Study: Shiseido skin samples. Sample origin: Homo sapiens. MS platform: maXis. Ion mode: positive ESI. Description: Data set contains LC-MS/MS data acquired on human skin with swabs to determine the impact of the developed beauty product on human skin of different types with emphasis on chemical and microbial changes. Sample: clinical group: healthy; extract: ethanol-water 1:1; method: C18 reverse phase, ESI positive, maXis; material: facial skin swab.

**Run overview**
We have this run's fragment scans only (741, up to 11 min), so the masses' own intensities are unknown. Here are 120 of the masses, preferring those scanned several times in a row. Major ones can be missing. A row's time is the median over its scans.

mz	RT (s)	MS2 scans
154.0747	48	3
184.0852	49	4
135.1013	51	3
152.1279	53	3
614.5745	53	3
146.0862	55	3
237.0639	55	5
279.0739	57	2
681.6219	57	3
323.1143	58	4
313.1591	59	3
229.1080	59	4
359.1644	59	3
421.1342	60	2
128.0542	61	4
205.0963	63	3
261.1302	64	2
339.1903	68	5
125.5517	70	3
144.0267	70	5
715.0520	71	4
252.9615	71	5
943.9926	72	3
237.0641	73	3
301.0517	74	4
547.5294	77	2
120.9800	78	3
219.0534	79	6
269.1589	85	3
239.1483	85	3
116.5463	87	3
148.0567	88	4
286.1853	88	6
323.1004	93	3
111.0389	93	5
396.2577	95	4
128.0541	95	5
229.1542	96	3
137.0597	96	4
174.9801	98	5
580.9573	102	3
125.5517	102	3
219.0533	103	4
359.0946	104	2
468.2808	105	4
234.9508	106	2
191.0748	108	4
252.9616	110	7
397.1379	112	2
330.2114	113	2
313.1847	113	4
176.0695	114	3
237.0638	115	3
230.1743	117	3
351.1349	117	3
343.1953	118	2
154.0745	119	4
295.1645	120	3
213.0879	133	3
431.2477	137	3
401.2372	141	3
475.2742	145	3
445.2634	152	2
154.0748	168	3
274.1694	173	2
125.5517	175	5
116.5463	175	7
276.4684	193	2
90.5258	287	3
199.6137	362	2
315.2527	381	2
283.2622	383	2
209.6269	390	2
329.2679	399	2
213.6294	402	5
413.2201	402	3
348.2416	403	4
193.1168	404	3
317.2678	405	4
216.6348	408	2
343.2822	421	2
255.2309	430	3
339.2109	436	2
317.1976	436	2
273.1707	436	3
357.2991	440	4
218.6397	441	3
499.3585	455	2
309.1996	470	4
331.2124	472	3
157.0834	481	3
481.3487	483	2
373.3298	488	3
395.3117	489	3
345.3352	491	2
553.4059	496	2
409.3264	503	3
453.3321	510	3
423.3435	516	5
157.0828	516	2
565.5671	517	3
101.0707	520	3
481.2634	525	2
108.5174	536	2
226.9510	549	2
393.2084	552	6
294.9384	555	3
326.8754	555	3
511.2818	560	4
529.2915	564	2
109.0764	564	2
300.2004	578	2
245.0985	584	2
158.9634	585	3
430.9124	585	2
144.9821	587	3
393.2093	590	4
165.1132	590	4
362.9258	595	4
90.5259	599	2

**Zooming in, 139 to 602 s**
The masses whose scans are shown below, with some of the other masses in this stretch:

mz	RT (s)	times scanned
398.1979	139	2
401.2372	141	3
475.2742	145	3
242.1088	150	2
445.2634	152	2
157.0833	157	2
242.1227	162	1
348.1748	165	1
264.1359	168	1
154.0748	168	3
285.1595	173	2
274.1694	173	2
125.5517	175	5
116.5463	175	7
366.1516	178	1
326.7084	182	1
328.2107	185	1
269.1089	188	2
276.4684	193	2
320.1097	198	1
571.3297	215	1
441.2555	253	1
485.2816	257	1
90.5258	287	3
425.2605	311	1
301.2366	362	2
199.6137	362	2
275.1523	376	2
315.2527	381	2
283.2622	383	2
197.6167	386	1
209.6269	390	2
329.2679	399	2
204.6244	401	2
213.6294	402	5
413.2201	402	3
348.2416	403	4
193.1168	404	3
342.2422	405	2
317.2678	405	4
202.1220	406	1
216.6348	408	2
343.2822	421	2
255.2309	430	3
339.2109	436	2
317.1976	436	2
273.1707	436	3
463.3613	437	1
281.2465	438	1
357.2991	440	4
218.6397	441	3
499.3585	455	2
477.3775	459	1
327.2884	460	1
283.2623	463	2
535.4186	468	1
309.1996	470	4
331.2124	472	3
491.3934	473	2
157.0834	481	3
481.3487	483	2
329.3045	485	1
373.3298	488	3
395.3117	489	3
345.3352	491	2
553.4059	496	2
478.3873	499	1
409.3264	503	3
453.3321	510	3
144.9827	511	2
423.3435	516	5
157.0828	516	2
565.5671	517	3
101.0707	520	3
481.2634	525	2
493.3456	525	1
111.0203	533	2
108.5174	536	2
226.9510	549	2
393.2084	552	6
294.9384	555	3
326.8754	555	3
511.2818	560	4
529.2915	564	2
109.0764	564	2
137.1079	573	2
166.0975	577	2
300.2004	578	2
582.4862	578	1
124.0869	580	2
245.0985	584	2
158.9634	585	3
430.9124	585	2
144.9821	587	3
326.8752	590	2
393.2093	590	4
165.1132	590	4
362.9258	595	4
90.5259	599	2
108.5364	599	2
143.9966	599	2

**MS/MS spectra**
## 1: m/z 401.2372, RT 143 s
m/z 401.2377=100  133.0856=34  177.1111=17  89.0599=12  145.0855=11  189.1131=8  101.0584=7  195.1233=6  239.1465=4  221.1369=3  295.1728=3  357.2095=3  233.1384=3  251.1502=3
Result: Composition C17H37O10+; not identified further. Confidence 0.98.
Annotated peaks:
- 89.0599 C4H9O2+
- 101.0584 C5H9O2+
- 133.0856 C6H13O3+
- 145.0855 C7H13O3+
- 177.1111 C8H17O4+
- 189.1131 C9H17O4+
- 195.1233 C8H19O5+
- 221.1369 C10H21O5+
- 239.1465 C10H23O6+
- 251.1502 C11H23O6+
- 295.1728 C13H27O7+
- 357.2095 C15H33O9+
- 401.2377 C17H37O10+ precursor

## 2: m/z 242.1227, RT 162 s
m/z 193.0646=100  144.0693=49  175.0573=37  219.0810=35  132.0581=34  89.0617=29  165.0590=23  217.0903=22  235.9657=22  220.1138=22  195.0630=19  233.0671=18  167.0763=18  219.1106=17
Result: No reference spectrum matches. No confident formula. Low-mass fragments fit 89.0617 C4H9O2+. Often a marker: 89.0617 (polyethylene glycol unit); isomers are possible.

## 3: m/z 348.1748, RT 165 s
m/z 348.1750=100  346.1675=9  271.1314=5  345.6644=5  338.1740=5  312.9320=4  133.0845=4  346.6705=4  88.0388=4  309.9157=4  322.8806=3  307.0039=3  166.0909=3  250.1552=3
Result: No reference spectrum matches. No confident formula. Low-mass fragments fit 88.0388 C3H6NO2+.

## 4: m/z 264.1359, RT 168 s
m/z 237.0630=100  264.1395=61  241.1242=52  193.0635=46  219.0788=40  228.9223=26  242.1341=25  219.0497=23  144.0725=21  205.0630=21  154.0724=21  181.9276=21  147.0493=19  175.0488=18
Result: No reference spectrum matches. No confident formula. Mass differences fit C2H7N to 219.0788, C3H9N to 205.0630.

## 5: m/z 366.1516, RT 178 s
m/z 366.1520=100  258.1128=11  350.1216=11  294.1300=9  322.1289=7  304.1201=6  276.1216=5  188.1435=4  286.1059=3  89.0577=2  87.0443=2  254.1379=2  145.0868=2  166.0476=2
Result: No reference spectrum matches. No confident formula. Low-mass fragments fit 87.0443 C4H7O2+.

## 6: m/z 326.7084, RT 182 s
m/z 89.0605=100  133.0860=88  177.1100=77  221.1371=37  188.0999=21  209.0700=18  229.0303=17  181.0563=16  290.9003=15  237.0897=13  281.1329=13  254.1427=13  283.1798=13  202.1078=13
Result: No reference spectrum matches. No confident formula. Low-mass fragments fit 89.0605 C4H9O2+. Often a marker: 89.0605 (polyethylene glycol unit); isomers are possible.

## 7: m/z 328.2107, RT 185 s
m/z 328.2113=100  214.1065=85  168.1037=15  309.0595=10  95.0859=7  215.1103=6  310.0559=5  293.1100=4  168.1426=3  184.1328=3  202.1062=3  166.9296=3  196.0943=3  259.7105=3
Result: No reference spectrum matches. Formula candidates: C17H30NO5+ 0.39.

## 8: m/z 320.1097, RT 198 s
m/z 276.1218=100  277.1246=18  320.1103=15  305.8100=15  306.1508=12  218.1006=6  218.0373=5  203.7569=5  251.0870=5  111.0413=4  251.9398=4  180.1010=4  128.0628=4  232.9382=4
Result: Tentative composition C14H19NNaO6+. This scan alone may not settle the call. Confidence 0.71.
Annotated peaks:
- 111.0413 C4H8NaO2+
- 251.0870 C11H16NaO5+
- 276.1218 C13H19NNaO4+
- 320.1103 C14H19NNaO6+ precursor

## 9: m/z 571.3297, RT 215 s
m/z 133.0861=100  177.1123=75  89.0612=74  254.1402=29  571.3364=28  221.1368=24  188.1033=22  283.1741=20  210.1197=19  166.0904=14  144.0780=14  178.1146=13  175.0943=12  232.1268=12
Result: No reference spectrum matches. No confident formula. Low-mass fragments fit 89.0612 C4H9O2+. Often a marker: 89.0612 (polyethylene glycol unit); isomers are possible.

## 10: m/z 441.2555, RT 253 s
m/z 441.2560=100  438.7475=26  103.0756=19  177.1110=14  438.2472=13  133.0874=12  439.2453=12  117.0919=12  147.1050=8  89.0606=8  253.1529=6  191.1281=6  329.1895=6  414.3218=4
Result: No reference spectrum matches. No confident formula. Low-mass fragments fit 89.0606 C4H9O2+. Often a marker: 89.0606 (polyethylene glycol unit); isomers are possible.

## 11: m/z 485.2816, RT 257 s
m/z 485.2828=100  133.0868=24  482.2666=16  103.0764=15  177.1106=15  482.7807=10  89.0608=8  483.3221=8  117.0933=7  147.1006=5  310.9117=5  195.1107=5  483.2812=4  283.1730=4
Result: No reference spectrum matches. No confident formula. Low-mass fragments fit 89.0608 C4H9O2+. Often a marker: 89.0608 (polyethylene glycol unit); isomers are possible.

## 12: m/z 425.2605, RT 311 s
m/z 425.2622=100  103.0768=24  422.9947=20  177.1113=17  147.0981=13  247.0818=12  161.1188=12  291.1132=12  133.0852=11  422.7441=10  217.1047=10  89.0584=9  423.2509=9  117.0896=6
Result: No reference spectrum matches. No confident formula. Low-mass fragments fit 89.0584 C4H9O2+. Often a marker: 89.0584 (polyethylene glycol unit); isomers are possible.

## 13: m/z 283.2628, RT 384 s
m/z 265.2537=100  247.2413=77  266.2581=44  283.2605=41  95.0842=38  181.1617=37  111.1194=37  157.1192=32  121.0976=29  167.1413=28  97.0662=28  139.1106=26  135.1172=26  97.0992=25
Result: Composition C18H35O2+; not identified further. Confidence 1.00.
Annotated peaks:
- 95.0842 C7H11+
- 97.0662 C6H9O+
- 135.1172 C10H15+
- 139.1106 C9H15O+
- 167.1413 C11H19O+
- 247.2413 C18H31+
- 265.2537 C18H33O+
- 283.2605 C18H35O2+ precursor

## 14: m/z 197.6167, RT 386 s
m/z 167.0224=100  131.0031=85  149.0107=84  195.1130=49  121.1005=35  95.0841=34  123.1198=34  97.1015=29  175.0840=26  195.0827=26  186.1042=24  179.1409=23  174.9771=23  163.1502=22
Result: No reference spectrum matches. No confident formula.

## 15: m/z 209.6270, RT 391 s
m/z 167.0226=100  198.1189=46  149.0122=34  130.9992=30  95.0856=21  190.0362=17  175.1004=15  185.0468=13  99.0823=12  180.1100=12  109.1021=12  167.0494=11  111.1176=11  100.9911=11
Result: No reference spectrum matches. No confident formula.

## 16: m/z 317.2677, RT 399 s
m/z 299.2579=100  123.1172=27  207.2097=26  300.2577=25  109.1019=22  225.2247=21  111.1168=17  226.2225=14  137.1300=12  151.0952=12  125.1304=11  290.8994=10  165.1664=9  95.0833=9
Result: C18H37O4+; most likely C18H36O4 as [M+H]+. No structure assigned. Confidence 0.98.
Annotated peaks:
- 109.1019 C8H13+
- 111.1168 C8H15+
- 123.1172 C9H15+
- 151.0952 C6H15O4+
- 207.2097 C15H27+
- 299.2579 C18H35O3+

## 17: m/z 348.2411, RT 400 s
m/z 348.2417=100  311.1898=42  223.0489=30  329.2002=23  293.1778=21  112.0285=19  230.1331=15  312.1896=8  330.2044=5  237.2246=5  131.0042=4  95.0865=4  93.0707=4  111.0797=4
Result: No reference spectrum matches. No confident formula. Low-mass fragments fit 95.0865 C7H11+, 93.0707 C7H9+.

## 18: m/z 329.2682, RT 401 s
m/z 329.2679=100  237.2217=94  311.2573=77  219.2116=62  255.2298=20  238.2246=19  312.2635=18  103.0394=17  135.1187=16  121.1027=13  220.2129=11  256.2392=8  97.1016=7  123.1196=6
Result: Composition C19H37O4+; not identified further. Confidence 1.00.
Annotated peaks:
- 97.1016 C7H13+
- 103.0394 C4H7O3+
- 121.1027 C9H13+
- 135.1187 C10H15+
- 219.2116 C16H27+
- 237.2217 C16H29O+
- 255.2298 C16H31O2+
- 311.2573 C19H35O3+
- 329.2679 C19H37O4+ precursor

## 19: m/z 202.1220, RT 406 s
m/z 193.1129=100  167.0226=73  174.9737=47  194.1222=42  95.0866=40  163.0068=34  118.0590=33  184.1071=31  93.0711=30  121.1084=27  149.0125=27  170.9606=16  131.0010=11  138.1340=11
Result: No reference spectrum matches. No confident formula. Low-mass fragments fit 95.0866 C7H11+, 93.0711 C7H9+.

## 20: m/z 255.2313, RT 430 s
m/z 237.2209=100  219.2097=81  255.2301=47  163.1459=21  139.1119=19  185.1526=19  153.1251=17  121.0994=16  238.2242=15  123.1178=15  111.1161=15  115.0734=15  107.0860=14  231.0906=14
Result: Composition C16H31O2+; not identified further. Confidence 1.00.
Annotated peaks:
- 107.0860 C8H11+
- 111.1161 C8H15+
- 121.0994 C9H13+
- 123.1178 C9H15+
- 139.1119 C9H15O+
- 185.1526 C11H21O2+
- 219.2097 C16H27+
- 237.2209 C16H29O+
- 255.2301 C16H31O2+ precursor

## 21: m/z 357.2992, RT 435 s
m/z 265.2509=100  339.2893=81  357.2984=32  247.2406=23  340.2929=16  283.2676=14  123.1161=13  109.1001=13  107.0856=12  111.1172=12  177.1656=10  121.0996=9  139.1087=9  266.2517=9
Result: Level 3: C21H40O4 | [M+H]+ | MG 18:1 or isomer.
Annotated peaks:
- 107.0856 C8H11+
- 109.1001 C8H13+
- 111.1172 C8H15+
- 121.0996 C9H13+
- 123.1161 C9H15+
- 177.1656 C13H21+
- 247.2406 C18H31+
- 265.2509 C18H33O+
- 339.2893 C21H39O3+
- 357.2984 C21H41O4+ precursor

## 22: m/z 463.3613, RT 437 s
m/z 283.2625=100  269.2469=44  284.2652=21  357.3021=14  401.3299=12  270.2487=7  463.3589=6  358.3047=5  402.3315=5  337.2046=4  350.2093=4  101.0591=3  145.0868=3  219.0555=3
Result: C25H51O7+; most likely C25H50O7 as [M+H]+. No structure assigned. This scan alone may not settle the call. Confidence 0.92.
Ranked candidates for C25H50O7 [M+H]+:
- CCCCCCCCCCCCCCCC(=O)OCCOCC(O)COCCOCCO (in silico) 0.13
- CCCCCCCCCCCCCCCC(=O)OCCOCC(COCCO)OCCO (in silico) 0.05
- none of these 0.82
Annotated peaks:
- 269.2469 C17H33O2+
- 283.2625 C18H35O2+
- 357.3021 C21H41O4+
- 401.3299 C23H45O5+
- 463.3589 C25H51O7+ precursor

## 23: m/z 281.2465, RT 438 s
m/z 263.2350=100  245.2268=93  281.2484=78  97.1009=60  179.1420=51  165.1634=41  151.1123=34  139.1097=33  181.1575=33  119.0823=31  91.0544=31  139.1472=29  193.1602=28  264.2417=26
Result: Composition C18H33O2+; not identified further. Confidence 0.97.
Annotated peaks:
- 91.0544 C7H7+
- 97.1009 C7H13+
- 139.1472 C10H19+
- 151.1123 C10H15O+
- 165.1634 C12H21+
- 179.1420 C12H19O+
- 181.1575 C12H21O+
- 193.1602 C13H21O+
- 245.2268 C18H29+
- 263.2350 C18H31O+
- 281.2484 C18H33O2+ precursor

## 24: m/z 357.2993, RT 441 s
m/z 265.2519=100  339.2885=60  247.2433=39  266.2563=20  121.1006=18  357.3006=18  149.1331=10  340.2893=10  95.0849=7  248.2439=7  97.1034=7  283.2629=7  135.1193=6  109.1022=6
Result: [M+H]+ of C21H40O4. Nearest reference: MG 18:1; the fit is partial.
Annotated peaks:
- 95.0849 C7H11+
- 109.1022 C8H13+
- 121.1006 C9H13+
- 149.1331 C11H17+
- 247.2433 C18H31+
- 265.2519 C18H33O+
- 283.2629 C18H35O2+
- 339.2885 C21H39O3+
- 357.3006 C21H41O4+ precursor

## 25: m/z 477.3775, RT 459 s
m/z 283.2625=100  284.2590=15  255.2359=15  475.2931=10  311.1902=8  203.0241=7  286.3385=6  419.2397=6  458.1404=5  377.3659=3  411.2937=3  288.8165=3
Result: Composition C26H53O7+; not identified further. This ion alone may not settle the call. Confidence 0.90.
Annotated peaks:
- 283.2625 C18H35O2+

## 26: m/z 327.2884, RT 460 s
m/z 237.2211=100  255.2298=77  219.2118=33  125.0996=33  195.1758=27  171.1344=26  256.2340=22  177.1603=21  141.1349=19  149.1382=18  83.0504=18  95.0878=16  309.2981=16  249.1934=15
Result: Tentative composition C20H39O3+. Some main peaks are unassigned, so the spectrum may be mixed.

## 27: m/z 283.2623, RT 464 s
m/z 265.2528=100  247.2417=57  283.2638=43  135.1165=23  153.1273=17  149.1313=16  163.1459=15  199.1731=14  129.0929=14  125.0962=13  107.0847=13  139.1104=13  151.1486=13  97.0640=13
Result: Tentative composition C18H35O2+. Confidence 0.80.
Annotated peaks:
- 97.0640 C6H9O+
- 107.0847 C8H11+
- 125.0962 C8H13O+
- 129.0929 C7H13O2+
- 135.1165 C10H15+
- 139.1104 C9H15O+
- 149.1313 C11H17+
- 151.1486 C11H19+
- 153.1273 C10H17O+
- 247.2417 C18H31+
- 265.2528 C18H33O+
- 283.2638 C18H35O2+ precursor

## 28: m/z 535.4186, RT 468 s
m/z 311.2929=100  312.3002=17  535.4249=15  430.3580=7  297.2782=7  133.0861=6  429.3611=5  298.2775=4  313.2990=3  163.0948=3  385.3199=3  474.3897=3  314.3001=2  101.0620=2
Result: C29H59O8+; most likely C29H58O8 as [M+H]+. No structure assigned. Confidence 0.92.
Annotated peaks:
- 297.2782 C19H37O2+
- 311.2929 C20H39O2+
- 429.3611 C25H49O5+
- 535.4249 C29H59O8+ precursor

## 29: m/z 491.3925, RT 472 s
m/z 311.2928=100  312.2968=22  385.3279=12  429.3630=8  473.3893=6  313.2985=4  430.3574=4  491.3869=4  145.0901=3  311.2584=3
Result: C27H55O7+; most likely C27H54O7 as [M+H]+. No structure assigned. Confidence 0.98. Class: Glycerolipids.
Annotated peaks:
- 311.2928 C20H39O2+
- 385.3279 C23H45O4+
- 473.3893 C27H53O6+

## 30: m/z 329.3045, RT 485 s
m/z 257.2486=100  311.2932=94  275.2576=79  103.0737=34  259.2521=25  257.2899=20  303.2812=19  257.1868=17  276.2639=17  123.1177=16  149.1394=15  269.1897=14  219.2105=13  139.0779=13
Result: Composition C20H41O3+; not identified further. Confidence 0.92.
Annotated peaks:
- 103.0737 C5H11O2+
- 123.1177 C9H15+
- 257.2486 C16H33O2+
- 275.2576 C16H35O3+
- 311.2932 C20H39O2+

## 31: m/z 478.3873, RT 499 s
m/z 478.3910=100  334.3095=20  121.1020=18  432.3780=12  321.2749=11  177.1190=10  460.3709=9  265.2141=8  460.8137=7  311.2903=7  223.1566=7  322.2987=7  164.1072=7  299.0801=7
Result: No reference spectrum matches. No confident formula. Mass differences fit CH2O2 to 432.3780. Low-mass fragments fit 121.1020 C9H13+.

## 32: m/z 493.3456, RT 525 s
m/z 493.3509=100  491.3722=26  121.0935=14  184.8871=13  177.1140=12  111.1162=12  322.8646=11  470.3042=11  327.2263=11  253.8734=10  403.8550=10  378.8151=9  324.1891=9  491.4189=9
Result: Tentative composition C27H50NaO6+. This scan alone may not settle the call.

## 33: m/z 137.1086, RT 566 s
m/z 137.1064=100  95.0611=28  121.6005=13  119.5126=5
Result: Tentative composition C8H13N2+. This scan alone may not settle the call. Confidence 0.60.
Ranked candidates for C8H12N2 [M+H]+:
- 2,3,5,6-Tetramethylpyrazine, Cc1nc(C)c(C)nc1C 0.08
- 5-methyl-2,4,6-trimethylidene-1,3-diazinane, C=C1NC(=C)C(C)C(=C)N1 0.03
- none of these 0.89
Annotated peaks:
- 95.0611 C5H7N2+
- 137.1064 C8H13N2+ precursor

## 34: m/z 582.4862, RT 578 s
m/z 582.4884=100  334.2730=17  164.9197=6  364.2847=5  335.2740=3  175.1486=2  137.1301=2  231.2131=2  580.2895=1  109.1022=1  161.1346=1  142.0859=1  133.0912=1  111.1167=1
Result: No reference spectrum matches. No confident formula. Low-mass fragments fit 111.1167 C8H15+, 109.1022 C8H13+.

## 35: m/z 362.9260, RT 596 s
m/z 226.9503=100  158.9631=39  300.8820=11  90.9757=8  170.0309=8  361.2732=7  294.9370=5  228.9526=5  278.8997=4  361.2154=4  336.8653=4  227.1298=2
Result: Likely salt cluster ion. Confidence 0.80.

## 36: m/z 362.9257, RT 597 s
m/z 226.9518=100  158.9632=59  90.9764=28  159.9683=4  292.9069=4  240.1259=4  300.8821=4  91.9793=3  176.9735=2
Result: Likely salt cluster ion. Confidence 0.80.

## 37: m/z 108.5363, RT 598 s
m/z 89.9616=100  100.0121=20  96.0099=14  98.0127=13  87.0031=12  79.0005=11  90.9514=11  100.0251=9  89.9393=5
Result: Likely inorganic or metal-containing ion. This scan alone may not settle the call. Confidence 0.77.

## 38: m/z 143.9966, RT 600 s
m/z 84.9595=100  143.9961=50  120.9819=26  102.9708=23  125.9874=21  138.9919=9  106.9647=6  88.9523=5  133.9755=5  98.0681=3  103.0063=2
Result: Likely inorganic or metal-containing ion. Confidence 0.80.

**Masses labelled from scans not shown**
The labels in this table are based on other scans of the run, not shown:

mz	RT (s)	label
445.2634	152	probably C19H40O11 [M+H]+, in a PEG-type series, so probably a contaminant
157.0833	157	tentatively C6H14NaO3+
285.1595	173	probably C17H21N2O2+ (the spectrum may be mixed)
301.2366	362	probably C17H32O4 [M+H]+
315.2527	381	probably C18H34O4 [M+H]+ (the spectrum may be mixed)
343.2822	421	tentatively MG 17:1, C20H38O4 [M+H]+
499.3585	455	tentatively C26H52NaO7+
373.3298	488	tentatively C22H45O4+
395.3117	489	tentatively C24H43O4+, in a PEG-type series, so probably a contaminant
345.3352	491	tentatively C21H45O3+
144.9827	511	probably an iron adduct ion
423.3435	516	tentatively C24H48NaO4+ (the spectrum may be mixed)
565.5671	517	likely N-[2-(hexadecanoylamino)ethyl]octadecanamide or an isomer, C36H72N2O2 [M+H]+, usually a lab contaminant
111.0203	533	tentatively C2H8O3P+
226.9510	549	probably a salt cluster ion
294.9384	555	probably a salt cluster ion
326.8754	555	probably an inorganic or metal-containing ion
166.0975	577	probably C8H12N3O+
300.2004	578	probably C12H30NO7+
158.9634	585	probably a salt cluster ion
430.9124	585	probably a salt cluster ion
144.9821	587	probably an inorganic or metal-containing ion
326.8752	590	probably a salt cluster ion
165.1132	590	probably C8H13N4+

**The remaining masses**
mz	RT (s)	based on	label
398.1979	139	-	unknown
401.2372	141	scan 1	C17H37O10+, in a PEG-type series, so probably a contaminant
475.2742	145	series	probably an ethoxylated polymer, one of a series with steps of C2H4O
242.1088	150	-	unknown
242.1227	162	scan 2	unknown
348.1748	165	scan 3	unknown
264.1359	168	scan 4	unknown
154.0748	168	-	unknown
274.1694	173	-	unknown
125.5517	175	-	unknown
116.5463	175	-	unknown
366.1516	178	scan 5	unknown
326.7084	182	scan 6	unknown
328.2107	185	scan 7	unknown
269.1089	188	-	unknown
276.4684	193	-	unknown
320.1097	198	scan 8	tentatively C14H19NNaO6+
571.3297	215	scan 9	unknown
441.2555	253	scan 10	unknown
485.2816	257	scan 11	unknown
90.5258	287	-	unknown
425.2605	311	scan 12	unknown
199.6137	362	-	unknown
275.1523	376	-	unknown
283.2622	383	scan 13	C18H35O2+
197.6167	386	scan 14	unknown
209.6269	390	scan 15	unknown
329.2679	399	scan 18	C19H37O4+
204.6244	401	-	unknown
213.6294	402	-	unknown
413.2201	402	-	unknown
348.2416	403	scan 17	unknown
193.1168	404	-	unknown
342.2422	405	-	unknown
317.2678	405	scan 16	probably C18H36O4 [M+H]+
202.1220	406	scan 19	unknown
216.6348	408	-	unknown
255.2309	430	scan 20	C16H31O2+
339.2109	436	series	probably an ethoxylated polymer, one of a series with steps of C2H4O
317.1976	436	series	probably an ethoxylated polymer, one of a series with steps of C2H4O
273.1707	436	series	probably an ethoxylated polymer, one of a series with steps of C2H4O
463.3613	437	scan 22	probably C25H50O7 [M+H]+
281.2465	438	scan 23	C18H33O2+
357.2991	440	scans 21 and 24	tentatively MG 18:1 or an isomer, C21H40O4 [M+H]+
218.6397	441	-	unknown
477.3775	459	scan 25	probably C26H53O7+
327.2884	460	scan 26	tentatively C20H39O3+ (the spectrum may be mixed)
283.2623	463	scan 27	tentatively C18H35O2+
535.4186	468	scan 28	probably C29H58O8 [M+H]+
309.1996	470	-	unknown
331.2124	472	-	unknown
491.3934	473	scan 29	probably C27H54O7 [M+H]+
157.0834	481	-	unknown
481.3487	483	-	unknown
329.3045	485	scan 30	C20H41O3+
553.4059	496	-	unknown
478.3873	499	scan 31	unknown
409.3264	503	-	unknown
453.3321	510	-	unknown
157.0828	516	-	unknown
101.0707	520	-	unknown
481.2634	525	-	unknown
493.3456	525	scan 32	tentatively C27H50NaO6+
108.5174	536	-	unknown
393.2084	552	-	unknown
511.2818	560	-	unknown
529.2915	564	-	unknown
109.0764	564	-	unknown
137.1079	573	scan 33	tentatively C8H13N2+
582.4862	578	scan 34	unknown
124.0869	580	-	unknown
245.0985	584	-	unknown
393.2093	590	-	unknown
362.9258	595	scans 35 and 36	probably a salt cluster ion
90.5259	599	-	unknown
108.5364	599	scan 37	probably an inorganic or metal-containing ion
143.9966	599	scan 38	probably an inorganic or metal-containing ion